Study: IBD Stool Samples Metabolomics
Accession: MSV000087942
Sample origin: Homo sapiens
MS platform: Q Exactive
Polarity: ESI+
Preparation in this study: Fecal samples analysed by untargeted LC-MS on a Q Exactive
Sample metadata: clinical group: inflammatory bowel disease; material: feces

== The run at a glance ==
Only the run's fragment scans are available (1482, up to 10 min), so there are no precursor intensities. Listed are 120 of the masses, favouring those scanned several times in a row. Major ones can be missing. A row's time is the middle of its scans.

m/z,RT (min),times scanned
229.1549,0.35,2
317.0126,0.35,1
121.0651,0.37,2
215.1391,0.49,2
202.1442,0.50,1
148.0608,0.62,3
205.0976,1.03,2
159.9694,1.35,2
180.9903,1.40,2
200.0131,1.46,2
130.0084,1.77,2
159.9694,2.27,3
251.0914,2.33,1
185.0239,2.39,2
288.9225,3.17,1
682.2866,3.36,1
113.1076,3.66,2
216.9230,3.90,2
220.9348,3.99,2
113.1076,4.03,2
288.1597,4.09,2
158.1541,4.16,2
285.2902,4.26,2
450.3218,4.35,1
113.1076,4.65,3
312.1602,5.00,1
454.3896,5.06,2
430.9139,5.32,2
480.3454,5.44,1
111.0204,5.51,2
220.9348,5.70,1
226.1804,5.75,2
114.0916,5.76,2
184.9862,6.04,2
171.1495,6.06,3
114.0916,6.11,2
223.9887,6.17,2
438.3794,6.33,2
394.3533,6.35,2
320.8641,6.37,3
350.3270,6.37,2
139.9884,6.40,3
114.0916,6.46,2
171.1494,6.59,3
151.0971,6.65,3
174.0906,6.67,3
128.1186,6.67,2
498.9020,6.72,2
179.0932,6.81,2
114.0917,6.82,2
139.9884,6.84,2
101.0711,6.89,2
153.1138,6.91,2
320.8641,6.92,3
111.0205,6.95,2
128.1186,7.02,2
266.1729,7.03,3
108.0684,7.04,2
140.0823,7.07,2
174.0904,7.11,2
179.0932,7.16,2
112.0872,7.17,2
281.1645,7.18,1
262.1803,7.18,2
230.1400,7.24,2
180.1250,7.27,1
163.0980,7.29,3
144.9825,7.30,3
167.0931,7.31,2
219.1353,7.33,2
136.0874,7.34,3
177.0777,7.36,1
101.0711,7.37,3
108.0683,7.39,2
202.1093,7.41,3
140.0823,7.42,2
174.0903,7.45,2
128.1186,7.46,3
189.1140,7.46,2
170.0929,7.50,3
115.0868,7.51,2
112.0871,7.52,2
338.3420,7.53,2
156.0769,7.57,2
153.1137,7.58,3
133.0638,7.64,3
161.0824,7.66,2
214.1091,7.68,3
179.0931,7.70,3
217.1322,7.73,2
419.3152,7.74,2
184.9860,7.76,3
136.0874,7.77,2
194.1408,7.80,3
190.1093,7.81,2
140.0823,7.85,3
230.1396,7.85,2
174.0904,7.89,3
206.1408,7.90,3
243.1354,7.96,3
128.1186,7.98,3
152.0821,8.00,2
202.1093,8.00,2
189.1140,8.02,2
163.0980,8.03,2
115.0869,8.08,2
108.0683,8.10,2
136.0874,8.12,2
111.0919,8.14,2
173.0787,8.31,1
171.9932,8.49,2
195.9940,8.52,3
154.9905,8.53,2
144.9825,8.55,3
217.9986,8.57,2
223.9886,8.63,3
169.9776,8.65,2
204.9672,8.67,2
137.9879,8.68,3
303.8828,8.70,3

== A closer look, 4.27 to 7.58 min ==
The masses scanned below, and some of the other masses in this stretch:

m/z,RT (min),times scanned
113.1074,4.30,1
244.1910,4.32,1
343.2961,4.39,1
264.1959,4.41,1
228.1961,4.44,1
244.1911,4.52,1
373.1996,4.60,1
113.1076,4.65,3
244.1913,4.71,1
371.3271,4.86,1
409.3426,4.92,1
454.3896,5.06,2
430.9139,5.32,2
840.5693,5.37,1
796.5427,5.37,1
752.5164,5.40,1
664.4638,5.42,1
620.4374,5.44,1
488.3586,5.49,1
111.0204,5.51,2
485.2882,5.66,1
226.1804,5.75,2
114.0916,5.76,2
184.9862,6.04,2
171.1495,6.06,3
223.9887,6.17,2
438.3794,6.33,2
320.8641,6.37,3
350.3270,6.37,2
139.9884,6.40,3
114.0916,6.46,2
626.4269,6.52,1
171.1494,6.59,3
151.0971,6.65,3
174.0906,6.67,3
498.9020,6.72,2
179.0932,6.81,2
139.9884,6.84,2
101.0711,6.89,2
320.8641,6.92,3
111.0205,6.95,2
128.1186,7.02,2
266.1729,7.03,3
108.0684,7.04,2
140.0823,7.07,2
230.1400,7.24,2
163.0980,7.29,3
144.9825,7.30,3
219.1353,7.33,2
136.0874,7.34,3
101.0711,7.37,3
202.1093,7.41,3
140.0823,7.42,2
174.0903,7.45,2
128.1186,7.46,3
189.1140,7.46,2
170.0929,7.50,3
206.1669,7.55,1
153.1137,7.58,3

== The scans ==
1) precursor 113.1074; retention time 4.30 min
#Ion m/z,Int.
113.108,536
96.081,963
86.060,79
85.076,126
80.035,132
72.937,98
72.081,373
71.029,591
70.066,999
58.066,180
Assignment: Composition C6H13N2+; not identified further. Confidence 1.00.
Peaks: 113.108 = precursor; 96.081 = C6H10N+ (NH3 lost); 85.076 = C4H9N2+ (C2H4 lost); 72.081 = C4H10N+ (C2H3N lost); 70.066 = C4H8N+ (C2H5N lost); 58.066 = C3H8N+ (C3H5N lost)

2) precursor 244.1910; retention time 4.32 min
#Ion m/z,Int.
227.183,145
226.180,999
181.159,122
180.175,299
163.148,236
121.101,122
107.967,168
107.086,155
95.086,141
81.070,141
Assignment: Likely formula C13H25NO3 ([M+H]+, ion C13H26NO3+). Confidence 0.94. Class: Fatty Acyls.
Peaks: 226.180 = C13H24NO2+ (H2O lost); 181.159 = C12H21O+ (CH5NO2 lost); 180.175 = C12H22N+ (CH2O2 + H2O lost); 163.148 = C12H19+; 121.101 = C9H13+; 107.086 = C8H11+; 95.086 = C7H11+ (C6H15NO3 lost); 81.070 = C6H9+ (C7H17NO3 lost)
Candidates for C13H25NO3 [M+H]+, with the chance of each: 13-amino-13-oxotridecanoic acid, NC(=O)CCCCCCCCCCCC(=O)O (in silico), p=0.13; N-Undecanoylglycine, CCCCCCCCCCC(=O)NCC(=O)O, p=0.05; other, p=0.82

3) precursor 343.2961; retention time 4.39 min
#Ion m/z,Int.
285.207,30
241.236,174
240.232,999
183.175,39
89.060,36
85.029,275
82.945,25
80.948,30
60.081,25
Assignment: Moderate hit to Lauramidopropyl betaine, CCCCCCCCCCCC(=O)NCCC[N+](C)(C)CC(=O)O; C19H39N2O3 as [M]+. The formula is firmer than the structure. Chain, branch and double-bond positions are not determined. (Organic acids and derivatives > Carboxylic acids and derivatives).
Peaks: 240.232 = C15H30NO+ (C4H9NO2 lost)

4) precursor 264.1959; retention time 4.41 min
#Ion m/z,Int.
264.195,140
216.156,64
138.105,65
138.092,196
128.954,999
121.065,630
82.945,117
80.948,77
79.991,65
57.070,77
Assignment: Ion formula probably C16H26NO2+. Much of the strong signal is not assigned to this ion.

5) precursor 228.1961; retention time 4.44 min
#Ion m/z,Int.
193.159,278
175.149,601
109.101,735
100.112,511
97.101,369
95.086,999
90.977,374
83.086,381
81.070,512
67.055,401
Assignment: Composition C13H26NO2+; not identified further. Confidence 1.00.
Peaks: 193.159 = C13H21O+ (H2O + NH3 lost); 175.149 = C13H19+ (2 H2O + NH3 lost); 109.101 = C8H13+ (C5H13NO2 lost); 97.101 = C7H13+ (C6H13NO2 lost); 95.086 = C7H11+ (C6H15NO2 lost); 83.086 = C6H11+ (C7H15NO2 lost); 81.070 = C6H9+ (C7H17NO2 lost); 67.055 = C5H7+ (C8H19NO2 lost)

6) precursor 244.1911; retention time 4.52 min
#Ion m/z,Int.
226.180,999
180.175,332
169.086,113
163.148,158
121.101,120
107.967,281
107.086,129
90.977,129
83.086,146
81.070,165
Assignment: Likely formula C13H25NO3 ([M+H]+, ion C13H26NO3+). Confidence 0.95. Class: Fatty Acyls.
Peaks: 226.180 = C13H24NO2+ (H2O lost); 180.175 = C12H22N+ (CH2O2 + H2O lost); 163.148 = C12H19+; 121.101 = C9H13+; 107.086 = C8H11+; 83.086 = C6H11+ (C7H15NO3 lost); 81.070 = C6H9+ (C7H17NO3 lost)
Candidates for C13H25NO3 [M+H]+, with the chance of each: 13-amino-13-oxotridecanoic acid, NC(=O)CCCCCCCCCCCC(=O)O (in silico), p=0.13; N-Undecanoylglycine, CCCCCCCCCCC(=O)NCC(=O)O, p=0.05; other, p=0.82

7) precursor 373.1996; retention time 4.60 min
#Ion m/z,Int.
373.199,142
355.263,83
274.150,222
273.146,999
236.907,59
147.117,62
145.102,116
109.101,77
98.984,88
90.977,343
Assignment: Likely formula C20H30O5 ([M+Na]+, ion C20H30NaO5+). Confidence 0.94.
Peaks: 373.199 = precursor; 273.146 = C15H22NaO3+ (C5H8O2 lost); 147.117 = C11H15+; 145.102 = C11H13+; 109.101 = C8H13+

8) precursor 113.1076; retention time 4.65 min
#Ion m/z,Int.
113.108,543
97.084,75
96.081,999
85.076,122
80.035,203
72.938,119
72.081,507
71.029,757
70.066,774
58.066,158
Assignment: Composition C6H13N2+; not identified further. Confidence 1.00.
Peaks: 113.108 = precursor; 96.081 = C6H10N+ (NH3 lost); 85.076 = C4H9N2+ (C2H4 lost); 72.081 = C4H10N+ (C2H3N lost); 70.066 = C4H8N+ (C2H5N lost); 58.066 = C3H8N+ (C3H5N lost)

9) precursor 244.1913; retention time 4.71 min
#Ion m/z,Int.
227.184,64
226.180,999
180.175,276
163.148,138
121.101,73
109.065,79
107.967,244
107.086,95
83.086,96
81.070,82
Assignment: Likely formula C13H25NO3 ([M+H]+, ion C13H26NO3+). Confidence 0.93. Class: Fatty Acyls.
Peaks: 226.180 = C13H24NO2+ (H2O lost); 180.175 = C12H22N+ (CH2O2 + H2O lost); 163.148 = C12H19+; 121.101 = C9H13+; 109.065 = C7H9O+; 107.086 = C8H11+; 83.086 = C6H11+ (C7H15NO3 lost); 81.070 = C6H9+ (C7H17NO3 lost)
Candidates for C13H25NO3 [M+H]+, with the chance of each: 13-amino-13-oxotridecanoic acid, NC(=O)CCCCCCCCCCCC(=O)O (in silico), p=0.13; N-Undecanoylglycine, CCCCCCCCCCC(=O)NCC(=O)O, p=0.05; other, p=0.82

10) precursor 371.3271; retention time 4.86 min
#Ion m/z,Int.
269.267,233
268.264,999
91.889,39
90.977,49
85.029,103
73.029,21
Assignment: Composition C21H43N2O3+; not identified further. Confidence 0.99.
Peaks: 268.264 = C17H34NO+ (C4H9NO2 lost); 85.029 = C4H5O2+

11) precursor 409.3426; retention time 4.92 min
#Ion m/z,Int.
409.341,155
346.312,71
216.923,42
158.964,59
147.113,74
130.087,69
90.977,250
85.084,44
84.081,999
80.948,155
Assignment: Lipid FA 18:2 amide of lysine (C24H44N2O3, [M+H]+); chains and positions are not fixed. Confidence 0.90.
Peaks: 409.341 = precursor; 346.312 = C23H40NO+ (CH5NO2 lost); 147.113 = C6H15N2O2+; 130.087 = C6H12NO2+; 84.081 = C5H10N+

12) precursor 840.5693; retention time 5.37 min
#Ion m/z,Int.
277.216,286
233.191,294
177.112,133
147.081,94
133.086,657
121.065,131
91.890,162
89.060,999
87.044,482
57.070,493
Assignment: Likely Triton X-100.14, CC(C)(C)CC(C)(C)c1ccc(OCCOCCOCCOCCOCCOCCOCCOCCOCCOCCOCCOCCOCCOCCO)cc1 (C42H78O15, [M+NH4]+). Confidence 0.75. Class: Benzene and substituted derivatives.
Peaks: 277.216 = C18H29O2+; 233.191 = C16H25O+; 177.112 = C8H17O4+; 147.081 = C10H11O+; 133.086 = C6H13O3+; 121.065 = C8H9O+; 89.060 = C4H9O2+; 87.044 = C4H7O2+; 57.070 = C4H9+
Candidates for C42H78O15 [M+NH4]+, with the chance of each: Triton X-100.14, CC(C)(C)CC(C)(C)c1ccc(OCCOCCOCCOCCOCCOCCOCCOCCOCCOCCOCCOCCOCCOCCO)cc1, p=0.75; CCCCCCCCc1ccc(OCCOCCOCCOCCOCCOCCOCCOCCOCCOCCOCCOCCOCCOCCO)cc1, p=0.03; other, p=0.22

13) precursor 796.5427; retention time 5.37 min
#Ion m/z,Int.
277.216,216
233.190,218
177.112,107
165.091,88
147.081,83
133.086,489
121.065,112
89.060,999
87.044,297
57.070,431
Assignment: Likely formula C40H74O14 ([M+NH4]+, ion C40H78NO14+). Confidence 0.96. Class: Benzene and substituted derivatives.
Peaks: 277.216 = C18H29O2+; 233.190 = C16H25O+; 177.112 = C8H17O4+; 165.091 = C10H13O2+; 147.081 = C10H11O+; 133.086 = C6H13O3+; 121.065 = C8H9O+; 89.060 = C4H9O2+; 87.044 = C4H7O2+; 57.070 = C4H9+
Candidates for C40H74O14 [M+NH4]+, with the chance of each: Triton X-100.13, CC(C)(C)CC(C)(C)c1ccc(OCCOCCOCCOCCOCCOCCOCCOCCOCCOCCOCCOCCOCCO)cc1, p=0.48; CCCCCCCCc1ccc(OCCOCCOCCOCCOCCOCCOCCOCCOCCOCCOCCOCCOCCO)cc1, p=0.15; other, p=0.37

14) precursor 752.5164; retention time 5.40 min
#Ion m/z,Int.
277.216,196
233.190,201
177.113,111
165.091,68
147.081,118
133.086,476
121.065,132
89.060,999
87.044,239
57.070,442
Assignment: Likely CC(C)(C)CC(C)(C)c1ccc(OCCOCCOCCOCCOCCOCCOCCOCCOCCOCCOCCOCCO)cc1 (C38H70O13, [M+NH4]+). Confidence 0.75. Class: Benzene and substituted derivatives.
Peaks: 277.216 = C18H29O2+; 233.190 = C16H25O+; 177.113 = C8H17O4+; 165.091 = C10H13O2+; 147.081 = C10H11O+; 133.086 = C6H13O3+; 121.065 = C8H9O+; 89.060 = C4H9O2+; 87.044 = C4H7O2+; 57.070 = C4H9+
Candidates for C38H70O13 [M+NH4]+, with the chance of each: CC(C)(C)CC(C)(C)c1ccc(OCCOCCOCCOCCOCCOCCOCCOCCOCCOCCOCCOCCO)cc1, p=0.75; CCCCCCCCc1ccc(OCCOCCOCCOCCOCCOCCOCCOCCOCCOCCOCCOCCO)cc1, p=0.04; other, p=0.21

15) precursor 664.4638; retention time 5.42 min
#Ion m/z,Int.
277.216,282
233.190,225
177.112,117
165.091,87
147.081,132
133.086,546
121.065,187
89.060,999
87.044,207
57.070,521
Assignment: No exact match. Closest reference: Nonoxynol-9, CCCCCCCCCc1ccc(OCCOCCOCCOCCOCCOCCOCCOCCOCCO)cc1 ([M+NH4]+ 634.4525), shifted by +30.0106 (+CH2O). 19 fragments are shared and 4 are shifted. Ion C34H66NO11+, neutral C34H62O11. The formula is firmer than the structure.
Peaks: 277.216 = C18H29O2+; 177.112 = C8H17O4+; 165.091 = C10H13O2+; 147.081 = C10H11O+; 133.086 = C6H13O3+; 121.065 = C8H9O+; 89.060 = C4H9O2+; 87.044 = C4H7O2+; 57.070 = C4H9+

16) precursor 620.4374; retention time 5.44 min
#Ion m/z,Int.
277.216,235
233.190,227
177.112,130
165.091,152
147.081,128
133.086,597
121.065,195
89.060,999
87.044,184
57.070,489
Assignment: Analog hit: Nonoxynol-9 | CCCCCCCCCc1ccc(OCCOCCOCCOCCOCCOCCOCCOCCOCCO)cc1 | [M+NH4]+ | delta -14.0157 | -CH2. 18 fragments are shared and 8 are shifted. That gives C32H58O10 ([M+NH4]+). Probably one CH2 fewer (demethylated form or lower homolog); the site is not known. Treat the relationship as a lead only.
Peaks: 277.216 = C18H29O2+; 233.190 = C16H25O+; 177.112 = C8H17O4+; 165.091 = C10H13O2+; 147.081 = C10H11O+; 133.086 = C6H13O3+; 121.065 = C8H9O+; 89.060 = C4H9O2+; 87.044 = C4H7O2+; 57.070 = C4H9+

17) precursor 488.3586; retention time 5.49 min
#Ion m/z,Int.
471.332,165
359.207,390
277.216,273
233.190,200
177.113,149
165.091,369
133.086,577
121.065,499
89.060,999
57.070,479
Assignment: Composition C26H50NO7+; not identified further. Confidence 1.00. Class: Benzene and substituted derivatives.
Peaks: 471.332 = C26H47O7+ (NH3 lost); 359.207 = C18H31O7+ (C8H19N lost); 233.190 = C16H25O+; 165.091 = C10H13O2+; 121.065 = C8H9O+; 57.070 = C4H9+

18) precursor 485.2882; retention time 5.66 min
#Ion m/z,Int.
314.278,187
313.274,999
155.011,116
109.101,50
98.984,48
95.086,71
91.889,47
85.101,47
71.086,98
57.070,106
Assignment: [M+H]+ of C22H45O9P. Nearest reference: LPG 16:0; the fit is partial. (lysophosphatidylglycerol).
Peaks: 313.274 = C19H37O3+ (C3H9O6P lost); 155.011 = C3H8O5P+; 109.101 = C8H13+

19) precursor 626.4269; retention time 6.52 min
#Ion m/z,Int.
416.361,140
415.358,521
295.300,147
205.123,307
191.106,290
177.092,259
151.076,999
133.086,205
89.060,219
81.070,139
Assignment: Likely formula C34H56O9 ([M+NH4]+, ion C34H60NO9+). Confidence 0.96. Class: Prenol lipids.
Peaks: 415.358 = C28H47O2+; 295.300 = C20H39O+; 205.123 = C13H17O2+; 191.106 = C12H15O2+; 177.092 = C11H13O2+; 151.076 = C9H11O2+; 81.070 = C6H9+

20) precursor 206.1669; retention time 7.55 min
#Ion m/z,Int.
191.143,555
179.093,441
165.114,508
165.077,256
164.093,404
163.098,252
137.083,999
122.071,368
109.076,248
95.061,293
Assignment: Small ions: 122.071 C6H8N3+, 109.076 C6H9N2+, 95.061 C5H7N2+. Formula: undetermined. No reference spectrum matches.

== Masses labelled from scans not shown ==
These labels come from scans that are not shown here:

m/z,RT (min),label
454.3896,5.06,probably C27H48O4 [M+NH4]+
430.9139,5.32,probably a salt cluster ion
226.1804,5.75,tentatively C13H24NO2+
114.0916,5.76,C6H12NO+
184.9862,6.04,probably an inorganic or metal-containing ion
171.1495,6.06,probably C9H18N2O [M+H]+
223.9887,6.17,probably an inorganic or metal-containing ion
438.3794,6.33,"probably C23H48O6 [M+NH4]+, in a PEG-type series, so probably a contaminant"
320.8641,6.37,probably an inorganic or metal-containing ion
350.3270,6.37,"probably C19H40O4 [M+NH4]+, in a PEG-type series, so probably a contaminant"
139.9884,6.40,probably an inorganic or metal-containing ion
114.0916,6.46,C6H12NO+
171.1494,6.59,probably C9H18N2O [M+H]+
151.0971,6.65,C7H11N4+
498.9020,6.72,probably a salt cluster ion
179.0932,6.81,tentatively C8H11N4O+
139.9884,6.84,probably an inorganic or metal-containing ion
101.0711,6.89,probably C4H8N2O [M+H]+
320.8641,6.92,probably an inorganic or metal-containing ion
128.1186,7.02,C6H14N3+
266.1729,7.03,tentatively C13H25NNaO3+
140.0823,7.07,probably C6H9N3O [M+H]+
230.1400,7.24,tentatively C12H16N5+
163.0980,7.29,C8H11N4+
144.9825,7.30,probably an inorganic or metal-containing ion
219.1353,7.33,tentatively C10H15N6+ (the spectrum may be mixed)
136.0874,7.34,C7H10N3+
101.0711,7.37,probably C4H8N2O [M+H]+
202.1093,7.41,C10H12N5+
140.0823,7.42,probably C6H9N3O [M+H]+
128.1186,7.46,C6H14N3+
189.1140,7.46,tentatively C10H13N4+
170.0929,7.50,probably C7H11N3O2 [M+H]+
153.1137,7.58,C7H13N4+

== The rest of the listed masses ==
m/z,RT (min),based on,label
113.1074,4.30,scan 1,C6H13N2+
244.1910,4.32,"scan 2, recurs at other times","probably C13H25NO3 [M+H]+ (perhaps background, or a peak's tail)"
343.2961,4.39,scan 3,"tentatively Lauramidopropyl betaine or an isomer, C19H39N2O3 [M]+, usually a lab contaminant"
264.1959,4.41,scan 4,tentatively C16H26NO2+ (the spectrum may be mixed)
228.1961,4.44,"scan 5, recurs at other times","C13H26NO2+ (perhaps background, or a peak's tail)"
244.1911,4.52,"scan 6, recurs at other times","probably C13H25NO3 [M+H]+ (perhaps background, or a peak's tail)"
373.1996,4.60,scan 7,probably C20H30O5 [M+Na]+
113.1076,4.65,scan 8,C6H13N2+
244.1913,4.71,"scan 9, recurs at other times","probably C13H25NO3 [M+H]+ (perhaps background, or a peak's tail)"
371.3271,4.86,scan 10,C21H43N2O3+
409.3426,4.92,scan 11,"FA 18:2 amide of lysine, C24H44N2O3 [M+H]+"
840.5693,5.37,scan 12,"likely Triton X-100.14, C42H78O15 [M+NH4]+, usually a lab contaminant"
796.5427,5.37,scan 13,"probably C40H74O14 [M+NH4]+, in a PEG-type series, so probably a contaminant"
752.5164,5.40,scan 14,"likely CC(C)(C)CC(C)(C)c1ccc(OCCOCCOCCOCCOCCOCCOCCOCCOCCOCCOCCOCCO)cc1, C38H70O13 [M+NH4]+, usually a lab contaminant"
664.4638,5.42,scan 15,"probably C34H62O11 [M+NH4]+, in a PEG-type series, so probably a contaminant"
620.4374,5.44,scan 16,"probably C32H58O10 [M+NH4]+, in a PEG-type series, so probably a contaminant"
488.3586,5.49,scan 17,"C26H50NO7+, in a PEG-type series, so probably a contaminant"
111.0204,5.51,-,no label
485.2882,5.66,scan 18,"tentatively LPG 16:0 or an isomer, C22H45O9P [M+H]+"
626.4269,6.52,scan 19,probably C34H56O9 [M+NH4]+
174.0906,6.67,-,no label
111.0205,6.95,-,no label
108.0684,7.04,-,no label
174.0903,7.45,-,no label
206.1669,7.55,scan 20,no label